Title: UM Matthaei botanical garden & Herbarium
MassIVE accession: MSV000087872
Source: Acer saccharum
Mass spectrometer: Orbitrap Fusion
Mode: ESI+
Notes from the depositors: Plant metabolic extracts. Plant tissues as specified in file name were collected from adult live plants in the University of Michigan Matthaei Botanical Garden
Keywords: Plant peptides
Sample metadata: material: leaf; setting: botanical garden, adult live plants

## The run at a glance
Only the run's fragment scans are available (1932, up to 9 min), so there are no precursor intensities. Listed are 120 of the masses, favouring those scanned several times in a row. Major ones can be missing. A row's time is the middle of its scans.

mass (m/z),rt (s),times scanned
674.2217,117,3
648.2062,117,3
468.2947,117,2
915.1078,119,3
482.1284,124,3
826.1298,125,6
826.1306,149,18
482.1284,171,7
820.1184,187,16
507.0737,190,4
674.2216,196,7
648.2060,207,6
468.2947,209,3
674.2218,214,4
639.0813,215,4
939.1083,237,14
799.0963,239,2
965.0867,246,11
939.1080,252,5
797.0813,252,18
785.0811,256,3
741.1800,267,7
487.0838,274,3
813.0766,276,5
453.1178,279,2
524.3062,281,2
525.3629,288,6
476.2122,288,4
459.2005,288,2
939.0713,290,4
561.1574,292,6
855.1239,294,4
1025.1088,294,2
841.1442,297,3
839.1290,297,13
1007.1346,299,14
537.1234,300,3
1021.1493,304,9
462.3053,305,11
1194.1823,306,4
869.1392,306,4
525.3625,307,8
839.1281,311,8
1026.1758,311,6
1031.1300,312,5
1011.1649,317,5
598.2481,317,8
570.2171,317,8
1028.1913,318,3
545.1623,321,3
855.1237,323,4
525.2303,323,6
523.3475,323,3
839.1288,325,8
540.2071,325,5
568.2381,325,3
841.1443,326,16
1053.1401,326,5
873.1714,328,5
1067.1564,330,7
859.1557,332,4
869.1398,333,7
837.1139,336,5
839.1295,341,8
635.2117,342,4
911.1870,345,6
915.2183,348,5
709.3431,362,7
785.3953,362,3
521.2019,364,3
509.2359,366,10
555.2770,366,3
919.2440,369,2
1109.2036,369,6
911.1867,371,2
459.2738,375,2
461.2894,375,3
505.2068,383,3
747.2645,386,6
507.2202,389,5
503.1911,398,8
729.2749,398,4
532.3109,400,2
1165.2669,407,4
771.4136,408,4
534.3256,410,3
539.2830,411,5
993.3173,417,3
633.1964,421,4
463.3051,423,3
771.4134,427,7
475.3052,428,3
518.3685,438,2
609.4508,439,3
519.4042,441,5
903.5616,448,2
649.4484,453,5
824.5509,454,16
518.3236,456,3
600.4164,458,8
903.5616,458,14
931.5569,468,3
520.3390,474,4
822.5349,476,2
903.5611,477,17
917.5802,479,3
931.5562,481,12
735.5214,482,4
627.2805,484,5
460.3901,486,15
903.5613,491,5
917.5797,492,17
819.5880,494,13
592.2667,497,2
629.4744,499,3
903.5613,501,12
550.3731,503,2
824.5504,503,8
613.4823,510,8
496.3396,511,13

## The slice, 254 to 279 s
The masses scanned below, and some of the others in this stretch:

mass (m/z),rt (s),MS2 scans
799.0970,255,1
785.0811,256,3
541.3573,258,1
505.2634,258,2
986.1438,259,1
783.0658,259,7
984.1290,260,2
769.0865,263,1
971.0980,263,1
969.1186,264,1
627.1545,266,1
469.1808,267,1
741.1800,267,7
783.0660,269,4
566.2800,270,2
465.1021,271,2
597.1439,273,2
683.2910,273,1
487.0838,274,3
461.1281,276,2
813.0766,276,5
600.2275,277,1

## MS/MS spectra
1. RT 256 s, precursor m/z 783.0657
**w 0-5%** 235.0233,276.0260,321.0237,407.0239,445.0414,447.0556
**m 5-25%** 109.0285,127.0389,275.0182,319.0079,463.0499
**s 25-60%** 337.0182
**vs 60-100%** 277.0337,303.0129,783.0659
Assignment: Ion C34H23O22+, likely [M+H]+ of C34H22O22; structure open.

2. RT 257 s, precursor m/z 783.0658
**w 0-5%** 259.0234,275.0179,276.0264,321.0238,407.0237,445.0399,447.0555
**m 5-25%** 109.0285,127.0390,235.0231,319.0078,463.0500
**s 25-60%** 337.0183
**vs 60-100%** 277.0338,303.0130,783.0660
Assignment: Ion C34H23O22+, likely [M+H]+ of C34H22O22; structure open.

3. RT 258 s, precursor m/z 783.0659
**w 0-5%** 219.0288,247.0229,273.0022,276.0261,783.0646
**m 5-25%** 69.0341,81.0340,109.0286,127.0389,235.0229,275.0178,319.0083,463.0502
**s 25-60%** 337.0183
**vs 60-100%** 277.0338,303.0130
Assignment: Ion C34H23O22+, likely [M+H]+ of C34H22O22; structure open.

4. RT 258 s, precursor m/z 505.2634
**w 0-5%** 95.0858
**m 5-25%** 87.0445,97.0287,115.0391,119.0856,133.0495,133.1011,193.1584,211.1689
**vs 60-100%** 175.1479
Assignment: Ion formula C24H41O11+; adduct and structure open.

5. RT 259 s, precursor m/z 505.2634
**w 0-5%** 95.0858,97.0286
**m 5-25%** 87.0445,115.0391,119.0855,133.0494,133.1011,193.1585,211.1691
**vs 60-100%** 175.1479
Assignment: Ion formula C24H41O11+; adduct and structure open.

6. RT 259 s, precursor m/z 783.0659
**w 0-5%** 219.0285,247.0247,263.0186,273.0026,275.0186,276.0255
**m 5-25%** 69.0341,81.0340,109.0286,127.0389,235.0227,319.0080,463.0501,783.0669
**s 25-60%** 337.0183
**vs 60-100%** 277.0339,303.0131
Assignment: Ion C34H23O22+, likely [M+H]+ of C34H22O22; structure open.

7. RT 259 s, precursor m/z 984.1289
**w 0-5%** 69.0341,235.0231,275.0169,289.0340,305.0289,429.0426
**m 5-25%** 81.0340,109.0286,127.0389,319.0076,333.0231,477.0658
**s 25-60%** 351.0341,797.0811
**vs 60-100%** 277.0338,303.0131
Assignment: Ion formula C42H34NO27+; adduct and structure open. Likely class: Tannins.
Candidates for C42H30O27 [M+NH4]+, with the chance of each: COC(=O)C(=O)CC1C(=O)OC2C3COC(=O)c4cc(O)c(O)c(O)c4-c4c(cc(O)c(O)c4O)C(=O)OC2C(OC(=O)c2cc(O)c(O)c4c2C1C(=O)O4)C(OC(=O)c1cc(O)c(O)c(O)c1)O3 0.08; COC(=O)C1(O)C(=O)C2=C3C(=O)OC(C2O)C(C2OC(=O)c4cc(O)c(O)c(O)c4-c4c(cc(O)c(O)c4O)C(=O)OCC2OC(=O)c2cc(O)c(O)c(O)c2)OC(=O)c2cc(O)c(O)c(O)c2C31 0.04; something else 0.88

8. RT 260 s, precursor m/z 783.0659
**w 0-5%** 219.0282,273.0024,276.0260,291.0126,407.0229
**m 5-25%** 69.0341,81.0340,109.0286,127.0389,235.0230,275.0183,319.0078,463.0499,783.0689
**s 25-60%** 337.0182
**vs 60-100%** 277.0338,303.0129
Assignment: Ion C34H23O22+, likely [M+H]+ of C34H22O22; structure open. Likely class: Tannins.

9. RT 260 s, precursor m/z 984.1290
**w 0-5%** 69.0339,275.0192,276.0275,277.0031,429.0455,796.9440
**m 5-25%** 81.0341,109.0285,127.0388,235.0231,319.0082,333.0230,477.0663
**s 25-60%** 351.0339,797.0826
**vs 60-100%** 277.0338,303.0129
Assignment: Ion formula C42H34NO27+; adduct and structure open.
Candidates for C42H30O27 [M+NH4]+, with the chance of each: COC(=O)C(=O)CC1C(=O)OC2C3COC(=O)c4cc(O)c(O)c(O)c4-c4c(cc(O)c(O)c4O)C(=O)OC2C(OC(=O)c2cc(O)c(O)c4c2C1C(=O)O4)C(OC(=O)c1cc(O)c(O)c(O)c1)O3 0.08; COC(=O)C1(O)C(=O)C2=C3C(=O)OC(C2O)C(C2OC(=O)c4cc(O)c(O)c(O)c4-c4c(cc(O)c(O)c4O)C(=O)OCC2OC(=O)c2cc(O)c(O)c(O)c2)OC(=O)c2cc(O)c(O)c(O)c2C31 0.04; something else 0.88

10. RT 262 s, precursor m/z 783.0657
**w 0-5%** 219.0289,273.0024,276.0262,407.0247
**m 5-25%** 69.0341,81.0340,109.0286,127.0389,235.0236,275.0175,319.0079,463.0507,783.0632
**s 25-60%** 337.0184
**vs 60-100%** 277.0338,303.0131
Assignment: Ion C34H23O22+, likely [M+H]+ of C34H22O22; structure open.

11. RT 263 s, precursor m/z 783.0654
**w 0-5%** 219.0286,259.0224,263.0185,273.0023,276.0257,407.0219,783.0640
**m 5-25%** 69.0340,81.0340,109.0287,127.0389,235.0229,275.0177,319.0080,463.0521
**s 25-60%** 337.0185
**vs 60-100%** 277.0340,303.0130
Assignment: Ion C34H23O22+, likely [M+H]+ of C34H22O22; structure open. Likely class: Tannins.

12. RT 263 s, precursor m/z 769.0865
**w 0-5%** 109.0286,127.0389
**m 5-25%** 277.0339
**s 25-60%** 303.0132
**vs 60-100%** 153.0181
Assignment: Ion formula C34H25O21+; adduct and structure open.

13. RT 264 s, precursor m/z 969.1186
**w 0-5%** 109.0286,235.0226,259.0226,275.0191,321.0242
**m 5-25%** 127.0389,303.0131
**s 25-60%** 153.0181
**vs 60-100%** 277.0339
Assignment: Tentative composition C42H33O27+. This ion alone may not settle the call.

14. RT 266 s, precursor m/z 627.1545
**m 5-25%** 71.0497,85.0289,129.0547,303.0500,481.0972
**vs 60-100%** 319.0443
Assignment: Ion C27H31O17+, likely [M+H]+ of C27H30O17; structure open.

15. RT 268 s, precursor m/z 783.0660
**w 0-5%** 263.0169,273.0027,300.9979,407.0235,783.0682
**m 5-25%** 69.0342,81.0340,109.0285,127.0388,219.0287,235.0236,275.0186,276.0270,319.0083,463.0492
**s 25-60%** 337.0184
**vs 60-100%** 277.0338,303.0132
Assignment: Ion C34H23O22+, likely [M+H]+ of C34H22O22; structure open. Likely class: Tannins.

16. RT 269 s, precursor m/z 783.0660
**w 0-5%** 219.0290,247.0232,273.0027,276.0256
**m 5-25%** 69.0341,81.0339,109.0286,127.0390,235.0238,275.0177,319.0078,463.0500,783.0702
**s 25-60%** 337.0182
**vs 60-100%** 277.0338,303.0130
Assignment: Ion C34H23O22+, likely [M+H]+ of C34H22O22; structure open.

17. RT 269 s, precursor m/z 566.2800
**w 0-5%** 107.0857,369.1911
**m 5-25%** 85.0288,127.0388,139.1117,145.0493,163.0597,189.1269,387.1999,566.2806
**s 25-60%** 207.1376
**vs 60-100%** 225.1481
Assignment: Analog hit: jasminoside R | CC1=C(C(=O)OC2OC(COC3OC(CO)C(O)C(O)C3O)C(O)C(O)C2O)C(C)(C)CC=C1 | [M+NH4]+ | delta +58.0419 | +C3H6O. Likely C25H40O13, observed as [M+NH4]+. The scaffold is a hypothesis.

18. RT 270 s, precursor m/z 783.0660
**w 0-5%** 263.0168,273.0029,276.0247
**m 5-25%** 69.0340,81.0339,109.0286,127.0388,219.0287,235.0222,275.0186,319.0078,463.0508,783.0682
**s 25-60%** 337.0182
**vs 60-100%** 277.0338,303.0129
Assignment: Ion C34H23O22+, likely [M+H]+ of C34H22O22; structure open.

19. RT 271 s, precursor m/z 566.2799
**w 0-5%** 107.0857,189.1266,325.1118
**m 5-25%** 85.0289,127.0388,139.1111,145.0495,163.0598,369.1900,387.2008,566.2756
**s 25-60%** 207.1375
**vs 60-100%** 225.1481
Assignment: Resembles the [M+NH4]+ spectrum of jasminoside R (CC1=C(C(=O)OC2OC(COC3OC(CO)C(O)C(O)C3O)C(O)C(O)C2O)C(C)(C)CC=C1, m/z 508.2389); the precursor differs by +C3H6O. Likely C25H40O13, observed as [M+NH4]+. The link is tentative.

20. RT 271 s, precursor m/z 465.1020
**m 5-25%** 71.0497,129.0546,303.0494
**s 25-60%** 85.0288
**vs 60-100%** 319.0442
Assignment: Putatively Myricitrin (C21H20O12, [M+H]+): C1(O)C(O)C(C)OC(Oc2c(-c3cc(O)c(O)c(O)c3)oc3cc(O)cc(O)c3c2=O)C1O Regioisomers cannot be ruled out by MS2.

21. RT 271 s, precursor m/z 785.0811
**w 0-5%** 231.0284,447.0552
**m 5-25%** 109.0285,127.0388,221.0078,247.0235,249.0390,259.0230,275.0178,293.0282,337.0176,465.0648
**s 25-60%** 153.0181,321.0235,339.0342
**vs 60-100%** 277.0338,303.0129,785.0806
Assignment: Ion C34H25O22+, likely [M+H]+ of C34H24O22; structure open.

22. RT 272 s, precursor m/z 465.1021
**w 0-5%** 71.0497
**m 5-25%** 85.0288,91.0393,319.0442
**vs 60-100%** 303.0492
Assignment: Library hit: Hyperoside; C21H20O12; [M+H]+; O=c1c(OC2OC(CO)C(O)C(O)C2O)c(-c2ccc(O)c(O)c2)oc2cc(O)cc(O)c12. The isomer Isoquercitroside (O=c1c(OC2OC(C(O)CO)C(O)C2O)c(-c2ccc(O)c(O)c2)oc2cc(O)cc(O)c12) fits about as well.

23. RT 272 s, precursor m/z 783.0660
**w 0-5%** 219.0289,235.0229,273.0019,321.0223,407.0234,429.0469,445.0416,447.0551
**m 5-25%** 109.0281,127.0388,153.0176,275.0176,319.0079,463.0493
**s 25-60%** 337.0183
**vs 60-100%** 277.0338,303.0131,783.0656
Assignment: Ion C34H23O22+, likely [M+H]+ of C34H22O22; structure open.

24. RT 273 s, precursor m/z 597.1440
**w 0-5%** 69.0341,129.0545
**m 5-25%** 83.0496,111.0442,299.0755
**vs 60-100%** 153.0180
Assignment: Ion formula C26H29O16+; adduct and structure open.

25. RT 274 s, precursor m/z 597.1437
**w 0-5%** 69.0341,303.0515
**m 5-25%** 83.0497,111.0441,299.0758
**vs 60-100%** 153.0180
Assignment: Ion formula C26H29O16+; adduct and structure open.

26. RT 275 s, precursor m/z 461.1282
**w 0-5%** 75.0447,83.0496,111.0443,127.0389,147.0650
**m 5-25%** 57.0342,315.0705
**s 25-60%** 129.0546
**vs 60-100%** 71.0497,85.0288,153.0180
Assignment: Ion formula C19H25O13+; adduct and structure open.
Candidates for C19H26O14 [M+H-H2O]+, with the chance of each: CC1OC(OCC2OC(OC(=O)c3cc(O)c(O)c(O)c3)C(O)C(O)C2O)C(O)C(O)C1O 0.16; something else 0.84

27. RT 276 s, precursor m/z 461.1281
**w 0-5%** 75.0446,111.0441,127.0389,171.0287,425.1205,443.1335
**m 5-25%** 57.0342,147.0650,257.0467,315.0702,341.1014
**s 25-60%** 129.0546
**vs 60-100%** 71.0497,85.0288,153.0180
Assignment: Ion formula C19H25O13+; adduct and structure open.
Candidates for C19H26O14 [M+H-H2O]+, with the chance of each: CC1OC(OCC2OC(OC(=O)c3cc(O)c(O)c(O)c3)C(O)C(O)C2O)C(O)C(O)C1O 0.16; something else 0.84

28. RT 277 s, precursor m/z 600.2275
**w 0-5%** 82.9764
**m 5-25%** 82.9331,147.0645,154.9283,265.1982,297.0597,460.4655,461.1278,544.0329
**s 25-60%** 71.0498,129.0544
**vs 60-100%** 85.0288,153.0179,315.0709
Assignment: Ion C27H38NO14+, likely [M+NH4]+ of C27H34O14; structure open.

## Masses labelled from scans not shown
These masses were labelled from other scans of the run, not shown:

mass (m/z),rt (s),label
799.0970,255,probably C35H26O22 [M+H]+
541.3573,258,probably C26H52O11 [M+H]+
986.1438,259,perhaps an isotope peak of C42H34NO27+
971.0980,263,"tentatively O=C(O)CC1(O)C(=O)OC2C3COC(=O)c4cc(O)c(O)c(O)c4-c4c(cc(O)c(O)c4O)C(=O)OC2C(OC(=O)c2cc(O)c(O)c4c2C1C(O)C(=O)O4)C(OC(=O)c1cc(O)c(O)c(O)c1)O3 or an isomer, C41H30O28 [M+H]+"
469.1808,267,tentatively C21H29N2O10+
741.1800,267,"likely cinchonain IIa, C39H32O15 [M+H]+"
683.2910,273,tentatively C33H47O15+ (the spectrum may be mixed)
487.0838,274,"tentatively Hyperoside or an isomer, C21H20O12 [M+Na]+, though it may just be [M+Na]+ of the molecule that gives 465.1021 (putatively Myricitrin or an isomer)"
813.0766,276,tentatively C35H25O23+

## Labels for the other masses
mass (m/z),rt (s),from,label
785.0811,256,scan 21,probably C34H24O22 [M+H]+
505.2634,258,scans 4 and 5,C24H41O11+
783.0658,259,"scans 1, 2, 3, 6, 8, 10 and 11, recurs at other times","probably C34H22O22 [M+H]+ (perhaps background, or a peak's tail)"
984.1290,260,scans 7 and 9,C42H34NO27+
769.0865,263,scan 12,C34H25O21+
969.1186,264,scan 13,tentatively C42H33O27+
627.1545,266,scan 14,probably C27H30O17 [M+H]+
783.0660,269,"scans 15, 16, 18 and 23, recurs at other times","probably C34H22O22 [M+H]+ (perhaps background, or a peak's tail)"
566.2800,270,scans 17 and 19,probably C25H40O13 [M+NH4]+
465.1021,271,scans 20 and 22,"putatively Myricitrin or an isomer, C21H20O12 [M+H]+"
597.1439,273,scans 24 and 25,C26H29O16+
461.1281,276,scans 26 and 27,C19H25O13+
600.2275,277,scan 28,probably C27H34O14 [M+NH4]+